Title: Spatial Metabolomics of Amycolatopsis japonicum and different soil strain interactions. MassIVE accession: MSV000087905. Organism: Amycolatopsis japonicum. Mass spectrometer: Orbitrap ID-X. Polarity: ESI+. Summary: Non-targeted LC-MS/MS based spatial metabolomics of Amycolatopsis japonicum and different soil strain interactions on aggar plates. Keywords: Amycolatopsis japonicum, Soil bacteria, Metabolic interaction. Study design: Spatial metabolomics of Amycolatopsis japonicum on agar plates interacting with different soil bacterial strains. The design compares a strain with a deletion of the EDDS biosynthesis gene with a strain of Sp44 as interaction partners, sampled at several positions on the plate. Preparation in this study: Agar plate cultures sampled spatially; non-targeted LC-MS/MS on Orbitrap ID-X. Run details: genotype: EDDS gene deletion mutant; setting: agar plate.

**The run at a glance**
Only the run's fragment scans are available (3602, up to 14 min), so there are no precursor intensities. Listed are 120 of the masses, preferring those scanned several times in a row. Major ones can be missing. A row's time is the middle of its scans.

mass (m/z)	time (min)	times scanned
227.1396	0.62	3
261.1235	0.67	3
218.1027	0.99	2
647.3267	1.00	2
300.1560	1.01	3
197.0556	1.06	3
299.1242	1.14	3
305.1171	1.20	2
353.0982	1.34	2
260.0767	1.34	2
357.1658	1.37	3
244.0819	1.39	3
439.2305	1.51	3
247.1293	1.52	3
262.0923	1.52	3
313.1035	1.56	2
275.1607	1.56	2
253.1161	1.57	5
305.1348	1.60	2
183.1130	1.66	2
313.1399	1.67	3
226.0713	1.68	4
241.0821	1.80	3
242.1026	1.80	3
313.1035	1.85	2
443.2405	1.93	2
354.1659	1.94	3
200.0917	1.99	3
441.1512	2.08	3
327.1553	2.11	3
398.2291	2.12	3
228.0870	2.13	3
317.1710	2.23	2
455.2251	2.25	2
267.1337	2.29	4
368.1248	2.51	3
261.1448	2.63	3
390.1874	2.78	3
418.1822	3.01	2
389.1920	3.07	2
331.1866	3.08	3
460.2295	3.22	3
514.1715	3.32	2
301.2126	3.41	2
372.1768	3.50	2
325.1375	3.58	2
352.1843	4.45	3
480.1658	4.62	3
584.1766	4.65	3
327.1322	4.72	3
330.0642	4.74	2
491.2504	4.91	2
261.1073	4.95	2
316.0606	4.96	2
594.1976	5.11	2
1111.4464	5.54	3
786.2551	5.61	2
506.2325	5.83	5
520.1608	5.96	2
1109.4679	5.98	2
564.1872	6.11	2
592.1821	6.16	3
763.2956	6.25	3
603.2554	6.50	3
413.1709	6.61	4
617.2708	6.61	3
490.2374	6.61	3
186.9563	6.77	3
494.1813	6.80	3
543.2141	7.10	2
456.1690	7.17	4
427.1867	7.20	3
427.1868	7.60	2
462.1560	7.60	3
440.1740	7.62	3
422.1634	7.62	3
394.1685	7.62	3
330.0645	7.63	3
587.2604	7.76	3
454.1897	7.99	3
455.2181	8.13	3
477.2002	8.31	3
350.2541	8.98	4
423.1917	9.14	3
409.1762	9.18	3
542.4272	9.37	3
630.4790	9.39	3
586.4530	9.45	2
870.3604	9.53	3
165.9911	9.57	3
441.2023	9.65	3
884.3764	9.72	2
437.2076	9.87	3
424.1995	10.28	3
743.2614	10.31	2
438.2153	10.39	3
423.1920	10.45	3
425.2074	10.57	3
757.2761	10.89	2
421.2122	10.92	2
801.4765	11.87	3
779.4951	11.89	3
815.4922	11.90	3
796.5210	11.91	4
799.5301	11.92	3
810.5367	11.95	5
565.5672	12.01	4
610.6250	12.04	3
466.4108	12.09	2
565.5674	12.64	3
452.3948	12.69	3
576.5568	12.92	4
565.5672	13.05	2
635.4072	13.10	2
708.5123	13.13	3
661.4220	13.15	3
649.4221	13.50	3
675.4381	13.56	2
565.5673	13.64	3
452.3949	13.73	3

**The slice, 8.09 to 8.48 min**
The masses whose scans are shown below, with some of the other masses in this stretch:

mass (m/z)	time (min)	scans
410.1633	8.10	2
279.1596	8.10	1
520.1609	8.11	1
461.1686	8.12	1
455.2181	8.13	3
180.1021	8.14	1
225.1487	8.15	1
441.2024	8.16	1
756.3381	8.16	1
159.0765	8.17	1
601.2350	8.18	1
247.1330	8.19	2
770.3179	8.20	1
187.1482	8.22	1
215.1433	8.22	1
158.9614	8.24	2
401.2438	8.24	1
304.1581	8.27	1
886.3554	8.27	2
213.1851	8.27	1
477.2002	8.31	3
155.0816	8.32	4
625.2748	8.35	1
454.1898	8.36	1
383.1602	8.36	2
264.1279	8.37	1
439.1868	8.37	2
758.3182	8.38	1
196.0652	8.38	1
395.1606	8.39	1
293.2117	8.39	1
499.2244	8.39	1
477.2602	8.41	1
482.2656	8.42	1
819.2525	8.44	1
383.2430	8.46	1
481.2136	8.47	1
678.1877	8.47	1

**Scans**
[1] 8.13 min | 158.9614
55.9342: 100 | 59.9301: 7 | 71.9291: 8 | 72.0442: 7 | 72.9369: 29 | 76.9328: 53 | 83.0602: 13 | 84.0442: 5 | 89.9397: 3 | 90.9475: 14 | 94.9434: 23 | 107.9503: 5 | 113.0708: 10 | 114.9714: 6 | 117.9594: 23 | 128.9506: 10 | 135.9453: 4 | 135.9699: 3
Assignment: Reads as salt cluster ion. (p = 0.80)

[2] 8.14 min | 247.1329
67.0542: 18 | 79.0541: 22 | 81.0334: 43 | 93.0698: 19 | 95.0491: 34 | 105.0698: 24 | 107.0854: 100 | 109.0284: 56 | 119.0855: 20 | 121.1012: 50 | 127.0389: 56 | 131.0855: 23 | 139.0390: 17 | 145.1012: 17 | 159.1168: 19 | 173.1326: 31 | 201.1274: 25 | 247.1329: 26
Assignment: The ion is C15H19O3+. (p = 1.00).
Peaks: 247.1329 C15H19O3+ precursor; 201.1274 C14H17O+ (loss of CH2O2); 173.1326 C13H17+ (loss of C2H2O3); 159.1168 C12H15+ (loss of C3H4O3); 145.1012 C11H13+; 139.0390 C7H7O3+; 131.0855 C10H11+; 127.0389 C6H7O3+; 121.1012 C9H13+; 119.0855 C9H11+; 109.0284 C6H5O2+; 107.0854 C8H11+; 105.0698 C8H9+; 95.0491 C6H7O+; 93.0698 C7H9+; 81.0334 C5H5O+; 79.0541 C6H7+; 67.0542 C5H7+

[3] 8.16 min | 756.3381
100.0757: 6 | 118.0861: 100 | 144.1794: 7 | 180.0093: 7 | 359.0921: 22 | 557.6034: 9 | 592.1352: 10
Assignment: Small ions: 118.0861 C5H12NO2+, 100.0757 C5H10NO+. No confident formula. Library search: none.

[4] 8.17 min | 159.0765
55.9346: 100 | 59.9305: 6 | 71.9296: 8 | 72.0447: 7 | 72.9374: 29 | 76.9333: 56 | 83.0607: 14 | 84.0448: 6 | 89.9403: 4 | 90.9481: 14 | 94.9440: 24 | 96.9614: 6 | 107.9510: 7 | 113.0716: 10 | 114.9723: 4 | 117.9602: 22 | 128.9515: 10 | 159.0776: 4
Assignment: Best ion formula, uncertain: C6H11N2O3+. Some main peaks are unassigned, so the spectrum may be mixed.

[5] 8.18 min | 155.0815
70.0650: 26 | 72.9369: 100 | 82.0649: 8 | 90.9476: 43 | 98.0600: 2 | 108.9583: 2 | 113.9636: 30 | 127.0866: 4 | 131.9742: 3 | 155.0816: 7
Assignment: Best ion formula, uncertain: C7H11N2O2+. Some main peaks are unassigned, so the spectrum may be mixed.

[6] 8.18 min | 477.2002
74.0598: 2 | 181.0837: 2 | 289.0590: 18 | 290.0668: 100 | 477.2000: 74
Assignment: Likely formula C25H30N2O6 ([M+Na]+, ion C25H30N2NaO6+). (p = 0.85).
Peaks: 477.2000 C25H30N2NaO6+ precursor; 290.0668 C14H12NO6+; 289.0590 C15H10N2NaO3+
Possible structures for C25H30N2O6 [M+Na]+ (probability): Streptophenazine I, COC(=O)c1cccc2nc3c(C(O)C(CCCCC(C)(C)O)C(=O)OC)cccc3nc12: 13%; Streptophenazine J, COC(=O)c1cccc2nc3c(C(O)C(CCCC(C)C(C)O)C(=O)OC)cccc3nc12: 11%; not listed: 76%

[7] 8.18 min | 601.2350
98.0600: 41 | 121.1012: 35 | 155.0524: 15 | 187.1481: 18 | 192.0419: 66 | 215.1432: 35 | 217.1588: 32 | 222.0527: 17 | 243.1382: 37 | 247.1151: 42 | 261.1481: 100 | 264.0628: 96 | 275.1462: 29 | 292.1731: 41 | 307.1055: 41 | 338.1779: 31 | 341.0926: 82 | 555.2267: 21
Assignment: Small ions: 121.1012 C9H13+, 98.0600 C5H8NO+. No confident formula. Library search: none.

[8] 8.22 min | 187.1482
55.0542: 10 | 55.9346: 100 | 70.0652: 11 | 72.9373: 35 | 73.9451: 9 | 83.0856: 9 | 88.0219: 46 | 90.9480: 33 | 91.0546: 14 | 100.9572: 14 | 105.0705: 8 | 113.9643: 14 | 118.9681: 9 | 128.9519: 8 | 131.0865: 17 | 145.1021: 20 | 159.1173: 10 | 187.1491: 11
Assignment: Mass differences fit C3H6 to 145.1021, C4H8 to 131.0865. Small ions: 159.1173 C12H15+, 91.0546 C7H7+, 83.0856 C6H11+, 55.0542 C4H7+. No confident formula. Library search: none.

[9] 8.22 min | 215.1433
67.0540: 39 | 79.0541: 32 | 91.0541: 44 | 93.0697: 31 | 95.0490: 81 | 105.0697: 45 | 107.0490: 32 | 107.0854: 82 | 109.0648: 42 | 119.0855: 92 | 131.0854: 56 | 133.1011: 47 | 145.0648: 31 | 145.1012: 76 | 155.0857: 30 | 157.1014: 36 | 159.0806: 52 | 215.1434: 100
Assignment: The ion is best explained as C15H19O+.
Peaks: 215.1434 C15H19O+ precursor; 159.0806 C11H11O+ (loss of C4H8); 157.1014 C12H13+ (loss of C3H6O); 155.0857 C12H11+ (loss of C3H8O); 145.1012 C11H13+ (loss of C4H6O); 145.0648 C10H9O+ (loss of C5H10); 133.1011 C10H13+ (loss of C5H6O); 131.0854 C10H11+ (loss of C5H8O); 119.0855 C9H11+ (loss of C6H8O); 109.0648 C7H9O+; 107.0854 C8H11+; 107.0490 C7H7O+; 105.0697 C8H9+; 95.0490 C6H7O+; 93.0697 C7H9+; 91.0541 C7H7+; 79.0541 C6H7+; 67.0540 C5H7+

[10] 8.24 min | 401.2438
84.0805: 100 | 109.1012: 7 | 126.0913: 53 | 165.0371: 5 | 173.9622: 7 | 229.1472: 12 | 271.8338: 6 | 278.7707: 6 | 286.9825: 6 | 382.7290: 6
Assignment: Best ion formula, uncertain: C23H33N2O4+. (p = 0.76).
Peaks: 126.0913 C7H12NO+; 109.1012 C8H13+; 84.0805 C5H10N+
Possible structures for C23H32N2O4 [M+H]+ (probability): COc1ccc(OC2CCN(C(C)=O)CC2)c(C(=O)NCCC2=CCCCC2)c1: 26%; not listed: 74%

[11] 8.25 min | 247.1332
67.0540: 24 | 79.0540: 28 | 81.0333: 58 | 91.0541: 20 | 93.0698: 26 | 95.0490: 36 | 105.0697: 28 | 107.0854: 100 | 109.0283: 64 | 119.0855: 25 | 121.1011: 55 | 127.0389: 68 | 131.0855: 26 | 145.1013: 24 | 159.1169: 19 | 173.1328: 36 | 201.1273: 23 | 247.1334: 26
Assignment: The ion is C15H19O3+. (p = 1.00).
Peaks: 247.1334 C15H19O3+ precursor; 201.1273 C14H17O+ (loss of CH2O2); 173.1328 C13H17+ (loss of C2H2O3); 159.1169 C12H15+ (loss of C3H4O3); 145.1013 C11H13+; 131.0855 C10H11+; 127.0389 C6H7O3+; 121.1011 C9H13+; 119.0855 C9H11+; 109.0283 C6H5O2+; 107.0854 C8H11+; 105.0697 C8H9+; 95.0490 C6H7O+; 93.0698 C7H9+; 91.0541 C7H7+; 81.0333 C5H5O+; 79.0540 C6H7+; 67.0540 C5H7+

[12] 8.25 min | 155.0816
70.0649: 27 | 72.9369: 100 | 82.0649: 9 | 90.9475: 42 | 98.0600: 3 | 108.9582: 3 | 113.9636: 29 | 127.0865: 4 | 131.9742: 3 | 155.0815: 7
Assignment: Best ion formula, uncertain: C7H11N2O2+. Some main peaks are unassigned, so the spectrum may be mixed.

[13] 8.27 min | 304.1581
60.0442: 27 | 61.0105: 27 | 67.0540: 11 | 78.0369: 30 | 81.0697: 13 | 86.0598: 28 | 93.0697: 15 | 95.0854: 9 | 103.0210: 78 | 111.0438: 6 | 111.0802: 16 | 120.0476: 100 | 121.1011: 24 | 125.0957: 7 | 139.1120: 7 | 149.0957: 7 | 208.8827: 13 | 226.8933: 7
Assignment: Likely formula C14H25NO4S ([M+H]+, ion C14H26NO4S+). (p = 0.81).
Peaks: 149.0957 C10H13O+; 139.1120 C9H15O+; 125.0957 C8H13O+; 121.1011 C9H13+; 120.0476 C4H10NOS+; 111.0802 C7H11O+; 111.0438 C6H7O2+; 103.0210 C4H7OS+; 95.0854 C7H11+; 93.0697 C7H9+; 86.0598 C4H8NO+; 81.0697 C6H9+; 78.0369 C2H8NS+; 67.0540 C5H7+; 61.0105 C2H5S+; 60.0442 C2H6NO+

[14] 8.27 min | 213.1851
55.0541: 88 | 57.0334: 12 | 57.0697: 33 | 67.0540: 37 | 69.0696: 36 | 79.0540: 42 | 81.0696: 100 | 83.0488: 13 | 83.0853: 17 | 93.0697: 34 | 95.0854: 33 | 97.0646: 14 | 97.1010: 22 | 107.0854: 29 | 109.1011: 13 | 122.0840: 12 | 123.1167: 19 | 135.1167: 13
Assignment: Likely formula C13H24O2 ([M+H]+, ion C13H25O2+). (p = 0.84).
Peaks: 135.1167 C10H15+; 123.1167 C9H15+ (loss of C4H10O2); 109.1011 C8H13+; 107.0854 C8H11+; 97.1010 C7H13+; 97.0646 C6H9O+; 95.0854 C7H11+; 93.0697 C7H9+; 83.0853 C6H11+; 83.0488 C5H7O+; 81.0696 C6H9+; 79.0540 C6H7+; 69.0696 C5H9+; 67.0540 C5H7+; 57.0697 C4H9+; 57.0334 C3H5O+; 55.0541 C4H7+

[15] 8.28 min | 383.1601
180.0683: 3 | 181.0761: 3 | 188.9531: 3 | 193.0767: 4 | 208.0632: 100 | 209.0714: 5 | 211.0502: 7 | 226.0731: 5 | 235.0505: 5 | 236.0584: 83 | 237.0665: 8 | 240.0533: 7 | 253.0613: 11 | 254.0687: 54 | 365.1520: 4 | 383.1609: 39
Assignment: Best ion formula, uncertain: C21H23N2O5+. (p = 0.61).
Peaks: 383.1609 C21H23N2O5+ precursor; 254.0687 C14H10N2O3+•; 253.0613 C14H9N2O3+; 237.0665 C14H9N2O2+; 236.0584 C14H8N2O2+•; 211.0502 C12H7N2O2+; 209.0714 C13H9N2O+; 208.0632 C13H8N2O+•
Possible structures for C21H22N2O5 [M+H]+ (probability): CCCCC(C(=O)O)C(O)c1cccc2nc3c(C(=O)OC)cccc3nc12 (in silico): 10%; not listed: 90%

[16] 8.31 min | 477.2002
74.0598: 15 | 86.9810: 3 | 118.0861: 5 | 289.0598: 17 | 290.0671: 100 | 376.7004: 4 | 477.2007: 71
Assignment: Likely formula C25H30N2O6 ([M+Na]+, ion C25H30N2NaO6+).

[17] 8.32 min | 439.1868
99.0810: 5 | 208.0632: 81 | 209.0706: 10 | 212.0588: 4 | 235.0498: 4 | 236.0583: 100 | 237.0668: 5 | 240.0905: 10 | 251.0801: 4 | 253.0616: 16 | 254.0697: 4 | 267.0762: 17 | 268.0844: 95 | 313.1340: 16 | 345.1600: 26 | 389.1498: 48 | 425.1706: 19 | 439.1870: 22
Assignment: Likely formula C24H26N2O6 ([M+H]+, ion C24H27N2O6+). (p = 0.97). Likely class: Diazanaphthalenes.
Peaks: 439.1870 C24H27N2O6+ precursor; 425.1706 C23H25N2O6+ (loss of CH2); 389.1498 C23H21N2O4+; 345.1600 C22H21N2O2+ (loss of C2H6O4); 313.1340 C21H17N2O+; 268.0844 C15H12N2O3+•; 267.0762 C15H11N2O3+; 253.0616 C14H9N2O3+; 236.0583 C14H8N2O2+•; 209.0706 C13H9N2O+; 208.0632 C13H8N2O+•; 99.0810 C6H11O+

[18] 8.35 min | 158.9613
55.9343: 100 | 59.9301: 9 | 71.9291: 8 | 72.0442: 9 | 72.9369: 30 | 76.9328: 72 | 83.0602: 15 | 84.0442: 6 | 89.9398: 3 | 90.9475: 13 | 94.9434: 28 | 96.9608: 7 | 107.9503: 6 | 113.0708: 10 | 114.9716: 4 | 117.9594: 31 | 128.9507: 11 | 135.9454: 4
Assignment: Reads as salt cluster ion. (p = 0.80)

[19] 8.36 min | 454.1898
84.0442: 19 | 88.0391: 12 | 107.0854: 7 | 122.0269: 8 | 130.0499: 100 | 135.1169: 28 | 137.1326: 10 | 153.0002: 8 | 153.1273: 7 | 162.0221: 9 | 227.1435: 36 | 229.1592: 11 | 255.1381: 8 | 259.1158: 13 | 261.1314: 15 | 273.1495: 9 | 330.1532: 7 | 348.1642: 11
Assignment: Best ion formula, uncertain: C22H32NO7S+. (p = 0.60). Likely class: Carboxylic acids and derivatives.
Peaks: 330.1532 C19H24NO2S+; 261.1314 C16H21OS+; 259.1158 C16H19OS+; 255.1381 C17H19O2+; 229.1592 C16H21O+; 227.1435 C16H19O+; 162.0221 C5H8NO3S+; 153.1273 C10H17O+; 153.0002 C7H5O2S+; 137.1326 C10H17+; 135.1169 C10H15+; 130.0499 C5H8NO3+; 122.0269 C3H8NO2S+; 107.0854 C8H11+; 88.0391 C3H6NO2+; 84.0442 C4H6NO+

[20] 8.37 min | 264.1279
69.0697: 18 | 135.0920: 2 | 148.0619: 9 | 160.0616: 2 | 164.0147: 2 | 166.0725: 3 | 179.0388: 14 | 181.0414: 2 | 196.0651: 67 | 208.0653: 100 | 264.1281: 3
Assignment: Likely formula C12H17N5S ([M+H]+, ion C12H18N5S+). (p = 0.97). Likely class: Imidazopyrimidines.
Peaks: 264.1281 C12H18N5S+ precursor; 208.0653 C8H10N5S+ (loss of C4H8); 196.0651 C7H10N5S+ (loss of C5H8); 179.0388 C7H7N4S+ (loss of C5H11N); 148.0619 C6H6N5+; 69.0697 C5H9+
Possible structures for C12H17N5S [M+H]+ (probability): CSc1nc(NCC=C(C)C)c2ncn(C)c2n1: 50%; CSc1nc(NCC=C(C)C)c2c(ncn2C)n1: 9%; CSc1nc(NCC=C(C)C)c2n[nH]c(C)c2n1: 3%; not listed: 38%

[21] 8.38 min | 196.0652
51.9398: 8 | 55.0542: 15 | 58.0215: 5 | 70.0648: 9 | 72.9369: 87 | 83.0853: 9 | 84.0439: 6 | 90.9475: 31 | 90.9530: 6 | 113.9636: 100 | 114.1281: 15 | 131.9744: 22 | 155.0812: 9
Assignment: Small ions: 70.0648 C4H8N+, 55.0542 C4H7+. No confident formula. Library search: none.

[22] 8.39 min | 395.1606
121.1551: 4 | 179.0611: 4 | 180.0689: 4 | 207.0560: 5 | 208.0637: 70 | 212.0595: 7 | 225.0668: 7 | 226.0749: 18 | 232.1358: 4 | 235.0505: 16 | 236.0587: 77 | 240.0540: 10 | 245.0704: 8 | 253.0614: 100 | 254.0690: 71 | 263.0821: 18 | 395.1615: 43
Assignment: Best ion formula, uncertain: C22H23N2O5+. (p = 0.61).
Peaks: 395.1615 C22H23N2O5+ precursor; 263.0821 C16H11N2O2+; 254.0690 C14H10N2O3+•; 253.0614 C14H9N2O3+; 245.0704 C16H9N2O+; 236.0587 C14H8N2O2+•; 208.0637 C13H8N2O+•; 207.0560 C13H7N2O+; 179.0611 C12H7N2+
Possible structures for C22H22N2O5 [M+H]+ (probability): CC(C)=CCCC(C(=O)O)C(O)c1cccc2nc3c(C(=O)O)cccc3nc12 (in silico): 10%; not listed: 90%

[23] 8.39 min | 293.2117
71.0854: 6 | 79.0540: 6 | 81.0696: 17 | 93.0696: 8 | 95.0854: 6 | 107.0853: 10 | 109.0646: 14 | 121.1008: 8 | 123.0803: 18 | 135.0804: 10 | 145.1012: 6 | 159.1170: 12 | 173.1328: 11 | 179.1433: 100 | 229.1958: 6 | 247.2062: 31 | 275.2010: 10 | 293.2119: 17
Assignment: The ion is C18H29O3+. (p = 1.00).
Peaks: 293.2119 C18H29O3+ precursor; 275.2010 C18H27O2+ (loss of H2O); 247.2062 C17H27O+ (loss of CH2O2); 229.1958 C17H25+ (loss of CH2O2 + H2O); 179.1433 C12H19O+; 173.1328 C13H17+; 159.1170 C12H15+; 145.1012 C11H13+; 135.0804 C9H11O+; 123.0803 C8H11O+; 121.1008 C9H13+; 109.0646 C7H9O+; 107.0853 C8H11+; 95.0854 C7H11+; 93.0696 C7H9+; 81.0696 C6H9+; 79.0540 C6H7+; 71.0854 C5H11+

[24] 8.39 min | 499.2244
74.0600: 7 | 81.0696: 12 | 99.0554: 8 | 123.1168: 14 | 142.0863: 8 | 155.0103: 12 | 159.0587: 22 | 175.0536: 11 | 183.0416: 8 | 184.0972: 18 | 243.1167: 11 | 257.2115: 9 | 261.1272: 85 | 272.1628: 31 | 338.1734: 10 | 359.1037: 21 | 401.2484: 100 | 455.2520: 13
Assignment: Likely formula C20H39N2O8PS ([M+H]+, ion C20H40N2O8PS+). (p = 0.75).
Peaks: 455.2520 C19H40N2O8P+ (loss of CS); 359.1037 C11H24N2O7PS+; 338.1734 C14H29NO6P+; 272.1628 C10H27NO5P+; 257.2115 C15H29O3+; 184.0972 C9H14NO3+; 183.0416 C5H12O5P+; 159.0587 C6H11N2OS+; 155.0103 C3H8O5P+; 142.0863 C7H12NO2+; 123.1168 C9H15+; 99.0554 C4H7N2O+; 81.0696 C6H9+; 74.0600 C3H8NO+
Possible structures for C20H39N2O8PS [M+H]+ (probability): CCCCCCCCC(=O)SCCNC(=O)CCNC(=O)C(O)C(C)(C)COP(=O)(O)O (in silico): 21%; not listed: 79%

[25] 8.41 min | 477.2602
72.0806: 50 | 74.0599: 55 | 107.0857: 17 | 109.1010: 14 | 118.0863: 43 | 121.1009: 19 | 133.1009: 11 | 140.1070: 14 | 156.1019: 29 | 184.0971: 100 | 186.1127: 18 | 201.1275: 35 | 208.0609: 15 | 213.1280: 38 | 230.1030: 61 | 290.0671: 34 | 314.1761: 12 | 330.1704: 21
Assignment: Tentative formulas, best first: C25H37N2O7+ 0.80. If right, neutral C25H36N2O7, [M+H]+. If C25H37N2O7+: fragment formulas: 330.1704 C19H24NO4+, 230.1030 C10H16NO5+, 213.1280 C15H17O+, 208.0609 C10H10NO4+, 201.1275 C14H17O+, 186.1127 C9H16NO3+, 184.0971 C9H14NO3+, 156.1019 C8H14NO2+, 140.1070 C8H14NO+, 133.1009 C10H13+, 121.1009 C9H13+, 118.0863 C5H12NO2+, 109.1010 C8H13+, 107.0857 C8H11+, 74.0599 C3H8NO+, 72.0806 C4H10N+. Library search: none.

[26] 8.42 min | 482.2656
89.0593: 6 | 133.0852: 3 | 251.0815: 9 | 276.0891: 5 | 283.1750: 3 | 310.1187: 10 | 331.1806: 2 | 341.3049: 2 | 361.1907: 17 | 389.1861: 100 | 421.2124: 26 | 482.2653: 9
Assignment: Tentative formulas, best first: C27H36N3O5+ 0.62. If right, neutral C27H35N3O5, [M+H]+. If C27H36N3O5+: fragment formulas: 421.2124 C25H29N2O4+, 389.1861 C24H25N2O3+, 361.1907 C23H25N2O2+, 310.1187 C17H16N3O3+, 251.0815 C15H11N2O2+. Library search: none.

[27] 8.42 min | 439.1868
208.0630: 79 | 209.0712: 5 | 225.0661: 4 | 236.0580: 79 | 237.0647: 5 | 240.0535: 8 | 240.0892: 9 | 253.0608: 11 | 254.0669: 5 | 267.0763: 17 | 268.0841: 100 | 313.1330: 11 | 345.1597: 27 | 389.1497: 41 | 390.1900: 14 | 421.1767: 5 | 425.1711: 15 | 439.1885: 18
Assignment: Likely formula C24H26N2O6 ([M+H]+, ion C24H27N2O6+). (p = 0.97). Likely class: Diazanaphthalenes.
Peaks: 439.1885 C24H27N2O6+ precursor; 425.1711 C23H25N2O6+ (loss of CH2); 421.1767 C24H25N2O5+ (loss of H2O); 389.1497 C23H21N2O4+; 345.1597 C22H21N2O2+ (loss of C2H6O4); 313.1330 C21H17N2O+; 268.0841 C15H12N2O3+•; 267.0763 C15H11N2O3+; 253.0608 C14H9N2O3+; 236.0580 C14H8N2O2+•; 225.0661 C13H9N2O2+; 209.0712 C13H9N2O+; 208.0630 C13H8N2O+•

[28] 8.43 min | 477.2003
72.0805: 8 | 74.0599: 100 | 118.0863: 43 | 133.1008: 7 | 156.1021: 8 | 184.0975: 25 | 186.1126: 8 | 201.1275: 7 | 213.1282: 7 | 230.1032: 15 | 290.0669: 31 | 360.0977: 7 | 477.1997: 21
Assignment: Likely formula C25H30N2O6 ([M+Na]+, ion C25H30N2NaO6+). (p = 0.77). Likely class: Diazanaphthalenes. A better scan would help confirm this.
Peaks: 477.1997 C25H30N2NaO6+ precursor; 290.0669 C15H11N2NaO3+•; 230.1032 C10H16NO5+; 213.1282 C15H17O+; 201.1275 C14H17O+; 186.1126 C9H16NO3+; 184.0975 C9H14NO3+; 156.1021 C8H14NO2+; 133.1008 C10H13+; 118.0863 C5H12NO2+; 74.0599 C3H8NO+; 72.0805 C4H10N+
Possible structures for C25H30N2O6 [M+Na]+ (probability): Streptophenazine I, COC(=O)c1cccc2nc3c(C(O)C(CCCCC(C)(C)O)C(=O)OC)cccc3nc12: 9%; Streptophenazine J, COC(=O)c1cccc2nc3c(C(O)C(CCCC(C)C(C)O)C(=O)OC)cccc3nc12: 8%; not listed: 83%

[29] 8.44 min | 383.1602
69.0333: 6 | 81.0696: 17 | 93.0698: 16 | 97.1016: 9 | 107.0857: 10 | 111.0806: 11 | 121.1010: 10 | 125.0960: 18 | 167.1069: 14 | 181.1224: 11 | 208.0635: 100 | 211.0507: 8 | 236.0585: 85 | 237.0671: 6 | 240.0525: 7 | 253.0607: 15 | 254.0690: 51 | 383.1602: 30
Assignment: Best ion formula, uncertain: C21H23N2O5+. (p = 0.61).
Peaks: 383.1602 C21H23N2O5+ precursor; 254.0690 C14H10N2O3+•; 253.0607 C14H9N2O3+; 236.0585 C14H8N2O2+•; 211.0507 C12H7N2O2+; 208.0635 C13H8N2O+•; 181.1224 C11H17O2+; 167.1069 C10H15O2+; 125.0960 C8H13O+; 121.1010 C9H13+; 111.0806 C7H11O+; 107.0857 C8H11+; 97.1016 C7H13+; 93.0698 C7H9+; 81.0696 C6H9+; 69.0333 C4H5O+
Possible structures for C21H22N2O5 [M+H]+ (probability): CCCCC(C(=O)O)C(O)c1cccc2nc3c(C(=O)OC)cccc3nc12 (in silico): 10%; not listed: 90%

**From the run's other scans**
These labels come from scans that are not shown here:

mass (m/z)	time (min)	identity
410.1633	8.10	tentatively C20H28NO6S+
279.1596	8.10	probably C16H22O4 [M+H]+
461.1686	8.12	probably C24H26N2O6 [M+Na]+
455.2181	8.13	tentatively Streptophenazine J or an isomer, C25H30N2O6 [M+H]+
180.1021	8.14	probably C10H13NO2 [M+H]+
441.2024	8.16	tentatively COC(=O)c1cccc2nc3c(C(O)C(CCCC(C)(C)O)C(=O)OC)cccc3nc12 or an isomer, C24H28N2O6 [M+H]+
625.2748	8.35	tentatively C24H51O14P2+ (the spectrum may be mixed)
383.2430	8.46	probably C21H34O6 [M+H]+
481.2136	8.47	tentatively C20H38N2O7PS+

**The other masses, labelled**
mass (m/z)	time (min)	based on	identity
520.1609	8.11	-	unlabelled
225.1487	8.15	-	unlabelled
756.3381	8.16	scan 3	unlabelled
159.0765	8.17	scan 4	tentatively C6H11N2O3+ (the spectrum may be mixed)
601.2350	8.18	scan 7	unlabelled
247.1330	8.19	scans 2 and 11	C15H19O3+
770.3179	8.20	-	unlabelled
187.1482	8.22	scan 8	unlabelled
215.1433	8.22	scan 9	C15H19O+
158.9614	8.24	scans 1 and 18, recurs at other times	probably a salt cluster ion (perhaps background, or a peak's tail)
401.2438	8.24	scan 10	tentatively C23H33N2O4+
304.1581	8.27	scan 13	probably C14H25NO4S [M+H]+
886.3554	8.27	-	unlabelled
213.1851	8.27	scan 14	probably C13H24O2 [M+H]+
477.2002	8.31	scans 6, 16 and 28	probably C25H30N2O6 [M+Na]+
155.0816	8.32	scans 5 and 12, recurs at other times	tentatively C7H11N2O2+ (the spectrum may be mixed) (perhaps background, or a peak's tail)
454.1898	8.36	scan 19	tentatively C22H32NO7S+
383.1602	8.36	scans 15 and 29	tentatively C21H23N2O5+
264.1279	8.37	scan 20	probably C12H17N5S [M+H]+
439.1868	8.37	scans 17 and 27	probably C24H26N2O6 [M+H]+
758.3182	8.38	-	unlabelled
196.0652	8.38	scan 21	unlabelled
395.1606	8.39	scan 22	tentatively C22H23N2O5+
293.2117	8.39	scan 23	C18H29O3+
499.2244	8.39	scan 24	probably C20H39N2O8PS [M+H]+
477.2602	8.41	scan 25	unlabelled
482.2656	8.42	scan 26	unlabelled
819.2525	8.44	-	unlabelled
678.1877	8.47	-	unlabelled